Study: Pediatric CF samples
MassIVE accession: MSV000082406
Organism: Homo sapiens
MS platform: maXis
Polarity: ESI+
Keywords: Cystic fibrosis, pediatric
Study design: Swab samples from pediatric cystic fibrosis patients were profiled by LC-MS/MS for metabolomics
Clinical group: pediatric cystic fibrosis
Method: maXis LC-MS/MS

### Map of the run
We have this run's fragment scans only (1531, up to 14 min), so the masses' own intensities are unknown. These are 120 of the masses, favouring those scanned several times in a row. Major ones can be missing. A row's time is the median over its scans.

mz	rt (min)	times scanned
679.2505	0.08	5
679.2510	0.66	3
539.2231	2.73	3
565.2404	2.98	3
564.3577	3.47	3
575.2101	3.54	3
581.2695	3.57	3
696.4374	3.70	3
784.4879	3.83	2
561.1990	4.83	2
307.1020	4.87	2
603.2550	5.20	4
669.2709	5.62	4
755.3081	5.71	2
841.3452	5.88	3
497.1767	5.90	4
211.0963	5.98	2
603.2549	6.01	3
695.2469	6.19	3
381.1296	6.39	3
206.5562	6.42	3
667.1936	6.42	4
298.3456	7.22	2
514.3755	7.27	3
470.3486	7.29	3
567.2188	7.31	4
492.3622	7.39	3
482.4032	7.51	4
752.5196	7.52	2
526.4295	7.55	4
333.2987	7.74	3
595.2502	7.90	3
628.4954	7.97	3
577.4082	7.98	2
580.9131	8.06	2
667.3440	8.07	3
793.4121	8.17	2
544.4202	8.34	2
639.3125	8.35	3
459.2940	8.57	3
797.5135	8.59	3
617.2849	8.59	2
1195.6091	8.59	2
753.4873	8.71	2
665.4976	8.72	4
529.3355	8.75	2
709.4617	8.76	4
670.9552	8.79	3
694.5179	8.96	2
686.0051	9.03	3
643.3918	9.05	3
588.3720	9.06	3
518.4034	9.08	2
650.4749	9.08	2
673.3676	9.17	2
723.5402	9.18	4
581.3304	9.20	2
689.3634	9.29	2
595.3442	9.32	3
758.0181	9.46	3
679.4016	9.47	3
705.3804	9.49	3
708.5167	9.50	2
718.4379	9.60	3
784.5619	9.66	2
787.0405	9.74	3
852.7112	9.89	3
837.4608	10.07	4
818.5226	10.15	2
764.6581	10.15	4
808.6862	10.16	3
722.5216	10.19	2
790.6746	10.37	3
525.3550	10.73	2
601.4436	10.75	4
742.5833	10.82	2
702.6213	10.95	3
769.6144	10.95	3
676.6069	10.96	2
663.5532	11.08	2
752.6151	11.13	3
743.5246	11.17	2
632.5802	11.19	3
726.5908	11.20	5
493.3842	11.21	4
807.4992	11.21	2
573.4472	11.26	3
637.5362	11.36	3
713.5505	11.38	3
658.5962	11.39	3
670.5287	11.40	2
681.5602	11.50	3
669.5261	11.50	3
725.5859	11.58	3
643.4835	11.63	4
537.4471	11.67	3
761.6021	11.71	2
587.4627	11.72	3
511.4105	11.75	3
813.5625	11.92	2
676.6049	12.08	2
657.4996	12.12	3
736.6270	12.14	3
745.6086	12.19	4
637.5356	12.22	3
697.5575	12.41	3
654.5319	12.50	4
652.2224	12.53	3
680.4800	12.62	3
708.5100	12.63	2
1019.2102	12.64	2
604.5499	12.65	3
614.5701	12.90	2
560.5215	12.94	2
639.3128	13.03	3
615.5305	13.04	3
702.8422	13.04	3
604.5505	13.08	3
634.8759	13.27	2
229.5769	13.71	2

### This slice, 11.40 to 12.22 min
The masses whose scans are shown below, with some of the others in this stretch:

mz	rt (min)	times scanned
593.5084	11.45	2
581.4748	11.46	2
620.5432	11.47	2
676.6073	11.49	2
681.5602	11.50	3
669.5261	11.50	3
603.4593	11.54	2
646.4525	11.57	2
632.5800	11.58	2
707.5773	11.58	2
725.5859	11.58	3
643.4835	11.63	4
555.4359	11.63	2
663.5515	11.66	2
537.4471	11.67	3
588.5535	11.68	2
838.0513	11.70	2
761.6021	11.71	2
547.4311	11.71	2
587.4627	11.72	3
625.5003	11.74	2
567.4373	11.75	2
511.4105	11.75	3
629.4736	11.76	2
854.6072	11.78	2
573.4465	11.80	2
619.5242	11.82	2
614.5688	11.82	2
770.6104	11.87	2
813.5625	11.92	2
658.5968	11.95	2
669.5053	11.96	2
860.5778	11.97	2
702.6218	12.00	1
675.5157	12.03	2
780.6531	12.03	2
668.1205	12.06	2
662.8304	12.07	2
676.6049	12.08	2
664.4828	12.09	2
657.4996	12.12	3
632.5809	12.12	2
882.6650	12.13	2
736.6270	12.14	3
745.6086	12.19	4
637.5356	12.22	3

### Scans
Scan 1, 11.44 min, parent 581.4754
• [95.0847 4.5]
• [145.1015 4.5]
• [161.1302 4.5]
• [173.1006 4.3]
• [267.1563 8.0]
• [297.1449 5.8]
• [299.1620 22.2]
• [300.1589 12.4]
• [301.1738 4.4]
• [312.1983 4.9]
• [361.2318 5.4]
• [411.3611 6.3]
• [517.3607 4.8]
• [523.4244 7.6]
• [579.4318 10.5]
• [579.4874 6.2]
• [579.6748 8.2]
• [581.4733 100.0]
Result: Ion formula probably C33H66NaO6+. This ion alone may not settle the call.

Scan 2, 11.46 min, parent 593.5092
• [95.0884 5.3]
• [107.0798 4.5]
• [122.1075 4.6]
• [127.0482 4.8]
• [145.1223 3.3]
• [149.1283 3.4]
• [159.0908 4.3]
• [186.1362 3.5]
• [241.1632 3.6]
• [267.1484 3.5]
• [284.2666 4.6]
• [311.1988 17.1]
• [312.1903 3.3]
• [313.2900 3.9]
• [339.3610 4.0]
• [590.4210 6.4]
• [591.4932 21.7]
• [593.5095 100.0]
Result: Ion formula probably C35H70NaO5+. This ion alone may not settle the call.

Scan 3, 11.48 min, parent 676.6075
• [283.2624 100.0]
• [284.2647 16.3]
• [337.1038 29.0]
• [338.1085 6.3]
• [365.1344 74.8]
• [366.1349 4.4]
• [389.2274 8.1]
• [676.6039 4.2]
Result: Likely CCCCCCCCCCCCCCCC(=O)OCCOCCOCCOCCOCCOCCCCCCCCCCCCC or a close isomer (C39H78O7, [M+NH4]+).

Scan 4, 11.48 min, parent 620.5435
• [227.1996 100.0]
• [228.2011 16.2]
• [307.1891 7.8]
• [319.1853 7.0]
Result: Tentatively CCCCCCCCCCCCCOCCOCCOCCOCCOCCOC(=O)CCCCCCCCCCC or a related isomer (C35H70O7, [M+NH4]+). Confidence 0.57.
Peak formulas, by exact mass: 227.1996 C14H27O2+

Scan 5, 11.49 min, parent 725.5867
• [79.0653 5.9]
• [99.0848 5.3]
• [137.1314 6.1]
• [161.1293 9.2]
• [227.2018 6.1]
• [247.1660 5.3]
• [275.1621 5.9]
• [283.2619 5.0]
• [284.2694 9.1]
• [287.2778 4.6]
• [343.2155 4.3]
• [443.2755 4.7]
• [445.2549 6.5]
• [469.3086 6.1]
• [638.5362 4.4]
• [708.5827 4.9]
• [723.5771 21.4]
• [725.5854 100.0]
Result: Ion formula probably C41H82NaO8+. This ion alone may not settle the call.

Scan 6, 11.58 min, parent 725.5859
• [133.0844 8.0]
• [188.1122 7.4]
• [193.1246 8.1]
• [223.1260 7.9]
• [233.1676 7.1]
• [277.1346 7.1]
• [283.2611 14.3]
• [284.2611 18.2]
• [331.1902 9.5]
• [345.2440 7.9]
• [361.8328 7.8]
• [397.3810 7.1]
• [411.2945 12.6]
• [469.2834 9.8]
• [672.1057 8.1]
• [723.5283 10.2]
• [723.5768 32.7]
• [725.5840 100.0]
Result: Ion formula probably C41H82NaO8+. This ion alone may not settle the call.

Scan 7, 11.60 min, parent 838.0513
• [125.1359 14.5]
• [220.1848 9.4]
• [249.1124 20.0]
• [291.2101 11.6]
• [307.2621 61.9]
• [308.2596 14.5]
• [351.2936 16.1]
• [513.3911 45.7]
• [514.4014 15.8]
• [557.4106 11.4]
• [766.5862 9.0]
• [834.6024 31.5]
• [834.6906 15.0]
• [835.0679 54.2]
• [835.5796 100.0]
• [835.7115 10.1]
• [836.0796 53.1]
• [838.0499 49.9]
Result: No annotation.

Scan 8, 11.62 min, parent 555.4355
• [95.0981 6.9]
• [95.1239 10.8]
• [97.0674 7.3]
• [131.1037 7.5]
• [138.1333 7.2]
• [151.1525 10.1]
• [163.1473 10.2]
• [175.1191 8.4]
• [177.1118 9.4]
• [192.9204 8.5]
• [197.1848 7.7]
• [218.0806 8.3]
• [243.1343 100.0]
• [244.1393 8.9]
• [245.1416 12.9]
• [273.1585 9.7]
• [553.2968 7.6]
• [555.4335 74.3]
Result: Ion formula probably C31H59N2O6+. This scan alone may not settle the call. Confidence 0.81.
Peak formulas, by exact mass: 163.1473 C12H19+ | 218.0806 C12H12NO3+ | 243.1343 C11H19N2O4+ | 273.1585 C16H21N2O2+ | 555.4335 C31H59N2O6+ (precursor)
Structure candidates for C31H58N2O6 [M+H]+, most likely first: CCCCCCCCCCCCCCCC(=O)NC(CCC(=O)NCCCCCC(=O)O)C(=O)OC(C)(C)C 15% | CCCCCCCCCCCCCCCC(=O)NC(CCC(=O)NC(CCCC)C(=O)O)C(=O)OC(C)(C)C 12% | not listed 73%

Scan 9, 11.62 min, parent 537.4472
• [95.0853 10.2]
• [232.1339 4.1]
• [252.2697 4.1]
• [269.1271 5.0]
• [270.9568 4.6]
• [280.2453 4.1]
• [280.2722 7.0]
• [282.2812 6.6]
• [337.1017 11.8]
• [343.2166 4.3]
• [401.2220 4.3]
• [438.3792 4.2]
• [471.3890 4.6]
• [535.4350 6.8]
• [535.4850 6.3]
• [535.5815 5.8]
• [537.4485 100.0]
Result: Composition C31H62NaO5+; not identified further. This ion alone may not settle the call.

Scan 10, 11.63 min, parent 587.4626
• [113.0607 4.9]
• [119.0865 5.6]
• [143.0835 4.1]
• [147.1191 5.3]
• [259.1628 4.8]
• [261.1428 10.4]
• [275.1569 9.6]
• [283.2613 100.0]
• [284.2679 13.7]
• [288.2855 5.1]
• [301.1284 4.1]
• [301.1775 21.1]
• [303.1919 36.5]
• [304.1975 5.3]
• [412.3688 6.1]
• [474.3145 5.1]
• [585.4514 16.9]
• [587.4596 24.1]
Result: Composition C37H63O5+; not identified further. This scan alone may not settle the call. Confidence 0.92.
Peak formulas, by exact mass: 283.2613 C18H35O2+ | 301.1775 C19H25O3+ | 587.4596 C37H63O5+ (precursor)

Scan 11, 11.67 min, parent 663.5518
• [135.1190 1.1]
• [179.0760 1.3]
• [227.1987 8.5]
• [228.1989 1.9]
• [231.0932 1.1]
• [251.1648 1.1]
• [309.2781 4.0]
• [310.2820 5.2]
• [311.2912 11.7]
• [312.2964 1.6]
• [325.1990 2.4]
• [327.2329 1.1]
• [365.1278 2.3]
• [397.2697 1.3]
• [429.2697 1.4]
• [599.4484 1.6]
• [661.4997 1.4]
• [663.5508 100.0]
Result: Ion formula probably C41H75O6+. This scan alone may not settle the call.

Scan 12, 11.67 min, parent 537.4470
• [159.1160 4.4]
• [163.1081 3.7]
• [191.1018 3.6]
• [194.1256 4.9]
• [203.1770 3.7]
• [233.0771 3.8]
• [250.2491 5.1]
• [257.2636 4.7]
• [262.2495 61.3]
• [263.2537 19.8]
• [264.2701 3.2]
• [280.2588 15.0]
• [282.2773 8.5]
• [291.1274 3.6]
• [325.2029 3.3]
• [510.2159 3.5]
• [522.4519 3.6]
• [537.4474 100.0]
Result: Composition C31H62NaO5+; not identified further. This ion alone may not settle the call.

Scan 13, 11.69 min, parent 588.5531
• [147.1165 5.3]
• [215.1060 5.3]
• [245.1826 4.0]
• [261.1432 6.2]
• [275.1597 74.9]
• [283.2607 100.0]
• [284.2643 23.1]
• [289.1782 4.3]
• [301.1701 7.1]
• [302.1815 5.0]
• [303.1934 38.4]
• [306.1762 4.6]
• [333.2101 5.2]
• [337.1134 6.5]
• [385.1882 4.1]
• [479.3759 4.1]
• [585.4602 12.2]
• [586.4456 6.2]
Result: Ion C35H74NO5+, likely [M+NH4]+ of C35H70O5; structure open.

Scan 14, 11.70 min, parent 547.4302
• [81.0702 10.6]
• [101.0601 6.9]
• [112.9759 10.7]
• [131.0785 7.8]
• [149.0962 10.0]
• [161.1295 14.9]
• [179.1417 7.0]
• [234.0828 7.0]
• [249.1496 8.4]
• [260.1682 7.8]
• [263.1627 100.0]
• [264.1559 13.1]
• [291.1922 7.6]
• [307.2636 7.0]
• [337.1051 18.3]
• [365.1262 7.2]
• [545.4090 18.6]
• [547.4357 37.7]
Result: Small ions: 149.0962 C10H13O+, 101.0601 C5H9O2+, 81.0702 C6H9+.

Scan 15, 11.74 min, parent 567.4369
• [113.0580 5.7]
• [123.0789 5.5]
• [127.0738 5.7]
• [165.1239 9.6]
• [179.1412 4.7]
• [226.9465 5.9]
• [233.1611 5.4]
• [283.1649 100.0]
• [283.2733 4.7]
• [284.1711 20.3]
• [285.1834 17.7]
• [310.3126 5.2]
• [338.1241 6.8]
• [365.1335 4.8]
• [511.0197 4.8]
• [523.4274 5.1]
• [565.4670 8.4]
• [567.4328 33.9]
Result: Ion formula probably C37H59O4+. This scan alone may not settle the call. Some main peaks are unassigned, so the spectrum may be mixed.

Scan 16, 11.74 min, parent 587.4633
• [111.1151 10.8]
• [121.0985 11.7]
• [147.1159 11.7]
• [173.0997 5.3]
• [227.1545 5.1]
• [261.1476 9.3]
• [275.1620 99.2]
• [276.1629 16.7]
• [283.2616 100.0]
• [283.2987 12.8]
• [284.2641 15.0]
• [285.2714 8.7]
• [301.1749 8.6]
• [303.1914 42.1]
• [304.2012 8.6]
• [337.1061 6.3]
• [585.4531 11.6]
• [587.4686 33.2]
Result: Composition C37H63O5+; not identified further. This scan alone may not settle the call. Confidence 0.91.
Peak formulas, by exact mass: 147.1159 C11H15+ | 261.1476 C16H21O3+ | 275.1620 C17H23O3+ | 283.2616 C18H35O2+ | 283.2987 C19H39O+ | 587.4686 C37H63O5+ (precursor)

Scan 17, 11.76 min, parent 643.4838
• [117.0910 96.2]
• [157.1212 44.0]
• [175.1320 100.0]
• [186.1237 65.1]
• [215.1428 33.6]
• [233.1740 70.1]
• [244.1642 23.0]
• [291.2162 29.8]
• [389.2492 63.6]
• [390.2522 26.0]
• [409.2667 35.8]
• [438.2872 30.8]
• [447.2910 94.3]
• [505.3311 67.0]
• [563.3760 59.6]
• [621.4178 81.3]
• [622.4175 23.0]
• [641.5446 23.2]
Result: Small ions: 117.0910 C6H13O2+.

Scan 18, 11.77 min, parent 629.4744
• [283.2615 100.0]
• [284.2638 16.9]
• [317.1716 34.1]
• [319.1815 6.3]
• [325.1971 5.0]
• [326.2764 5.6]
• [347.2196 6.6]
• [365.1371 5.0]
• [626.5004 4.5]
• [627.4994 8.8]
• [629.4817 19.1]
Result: Ion formula probably C39H65O6+. This scan alone may not settle the call. Confidence 0.81.
Peak formulas, by exact mass: 283.2615 C18H35O2+ | 347.2196 C21H31O4+ | 629.4817 C39H65O6+ (precursor)

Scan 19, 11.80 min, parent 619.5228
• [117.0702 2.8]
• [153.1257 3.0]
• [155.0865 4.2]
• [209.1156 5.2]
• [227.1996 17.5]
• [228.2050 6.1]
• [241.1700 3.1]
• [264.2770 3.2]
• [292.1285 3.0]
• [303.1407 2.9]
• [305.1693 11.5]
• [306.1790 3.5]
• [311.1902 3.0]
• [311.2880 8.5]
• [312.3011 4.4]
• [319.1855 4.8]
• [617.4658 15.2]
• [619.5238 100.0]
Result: Ion formula probably C37H72NaO5+. This ion alone may not settle the call.

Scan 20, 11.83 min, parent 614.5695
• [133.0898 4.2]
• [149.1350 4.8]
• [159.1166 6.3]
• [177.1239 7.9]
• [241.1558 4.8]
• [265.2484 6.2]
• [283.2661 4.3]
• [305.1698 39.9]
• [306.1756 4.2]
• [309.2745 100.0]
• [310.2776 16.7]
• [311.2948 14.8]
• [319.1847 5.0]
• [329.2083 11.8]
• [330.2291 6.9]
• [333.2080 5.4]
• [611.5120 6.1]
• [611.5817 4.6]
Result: Ion formula probably C37H76NO5+. Some main peaks are unassigned, so the spectrum may be mixed.

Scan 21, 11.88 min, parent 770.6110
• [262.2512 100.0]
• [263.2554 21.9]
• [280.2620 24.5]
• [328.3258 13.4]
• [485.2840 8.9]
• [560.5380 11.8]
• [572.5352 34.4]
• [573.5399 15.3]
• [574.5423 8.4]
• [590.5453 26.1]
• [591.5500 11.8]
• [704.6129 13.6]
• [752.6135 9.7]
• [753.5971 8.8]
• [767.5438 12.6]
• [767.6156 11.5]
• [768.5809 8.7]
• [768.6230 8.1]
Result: Ion C44H84NO9+, likely [M+H]+ of C44H83NO9; structure open. This scan alone may not settle the call. Confidence 0.88.
Peak formulas, by exact mass: 262.2512 C18H32N+ | 280.2620 C18H34NO+ | 560.5380 C37H70NO2+

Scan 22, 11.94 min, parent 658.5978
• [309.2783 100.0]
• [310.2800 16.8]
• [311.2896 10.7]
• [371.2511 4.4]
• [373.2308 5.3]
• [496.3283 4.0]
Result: Ion formula probably C39H80NO6+. Confidence 0.59.
Peak formulas, by exact mass: 309.2783 C20H37O2+
Structure candidates for C39H76O6 [M+NH4]+, most likely first: CCCCCCCCC=CCCCCCCCC(=O)OCCOCCOCCOCCOCCCCCCCCCCCCC (in silico) 15% | not listed 85%

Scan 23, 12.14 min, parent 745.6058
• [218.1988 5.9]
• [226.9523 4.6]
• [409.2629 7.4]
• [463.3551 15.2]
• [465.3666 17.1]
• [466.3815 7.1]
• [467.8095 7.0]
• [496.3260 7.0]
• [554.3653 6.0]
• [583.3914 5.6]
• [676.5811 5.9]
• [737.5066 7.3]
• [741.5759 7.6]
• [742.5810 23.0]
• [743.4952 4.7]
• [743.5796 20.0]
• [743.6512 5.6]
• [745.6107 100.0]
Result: Unassigned.

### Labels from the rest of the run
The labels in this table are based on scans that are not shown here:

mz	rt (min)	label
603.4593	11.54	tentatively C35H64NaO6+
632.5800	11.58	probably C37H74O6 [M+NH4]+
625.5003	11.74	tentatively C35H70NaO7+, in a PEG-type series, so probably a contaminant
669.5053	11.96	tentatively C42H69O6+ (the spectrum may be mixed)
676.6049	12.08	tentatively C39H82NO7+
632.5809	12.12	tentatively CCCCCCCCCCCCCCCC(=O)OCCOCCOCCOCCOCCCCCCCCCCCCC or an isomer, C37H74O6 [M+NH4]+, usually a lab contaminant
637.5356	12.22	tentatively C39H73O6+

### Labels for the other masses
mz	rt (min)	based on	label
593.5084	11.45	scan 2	tentatively C35H70NaO5+
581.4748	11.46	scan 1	tentatively C33H66NaO6+, in a PEG-type series, so probably a contaminant
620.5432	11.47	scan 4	tentatively CCCCCCCCCCCCCOCCOCCOCCOCCOCCOC(=O)CCCCCCCCCCC or an isomer, C35H70O7 [M+NH4]+, usually a lab contaminant
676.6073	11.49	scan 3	likely CCCCCCCCCCCCCCCC(=O)OCCOCCOCCOCCOCCOCCCCCCCCCCCCC or an isomer, C39H78O7 [M+NH4]+, usually a lab contaminant
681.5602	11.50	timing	probably [M+Na]+ of the molecule that gives 676.6073 (C39H78O7), usually a lab contaminant
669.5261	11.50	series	probably an ethoxylated polymer, in a series 44.026 Da apart in neutral mass
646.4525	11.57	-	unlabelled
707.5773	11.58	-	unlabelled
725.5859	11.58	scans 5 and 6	tentatively C41H82NaO8+
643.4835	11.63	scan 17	unlabelled
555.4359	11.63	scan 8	tentatively C31H59N2O6+
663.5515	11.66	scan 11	tentatively C41H75O6+
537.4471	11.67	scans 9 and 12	probably C31H62NaO5+, in a PEG-type series, so probably a contaminant
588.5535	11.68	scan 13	probably C35H70O5 [M+NH4]+
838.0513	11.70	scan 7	unlabelled
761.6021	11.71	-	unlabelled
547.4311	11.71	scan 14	unlabelled
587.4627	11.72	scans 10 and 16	probably C37H63O5+
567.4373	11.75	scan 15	tentatively C37H59O4+ (the spectrum may be mixed)
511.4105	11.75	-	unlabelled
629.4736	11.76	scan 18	tentatively C39H65O6+
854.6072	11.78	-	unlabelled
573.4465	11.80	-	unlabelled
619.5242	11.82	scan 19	tentatively C37H72NaO5+
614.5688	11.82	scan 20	tentatively C37H76NO5+ (the spectrum may be mixed)
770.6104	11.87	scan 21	probably C44H83NO9 [M+H]+
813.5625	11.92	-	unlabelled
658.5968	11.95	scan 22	tentatively C39H80NO6+
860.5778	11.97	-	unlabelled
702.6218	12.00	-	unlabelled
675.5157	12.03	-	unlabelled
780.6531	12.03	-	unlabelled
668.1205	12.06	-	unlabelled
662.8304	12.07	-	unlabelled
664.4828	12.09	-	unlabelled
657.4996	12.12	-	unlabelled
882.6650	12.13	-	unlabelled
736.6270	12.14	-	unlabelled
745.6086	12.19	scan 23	unlabelled

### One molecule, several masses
- At 11.49 min, 2 masses probably come from one molecule, likely CCCCCCCCCCCCCCCC(=O)OCCOCCOCCOCCOCCOCCCCCCCCCCCCC or an isomer (C39H78O7), usually a lab contaminant: 676.6073 [M+NH4]+ and 681.5602 [M+Na]+.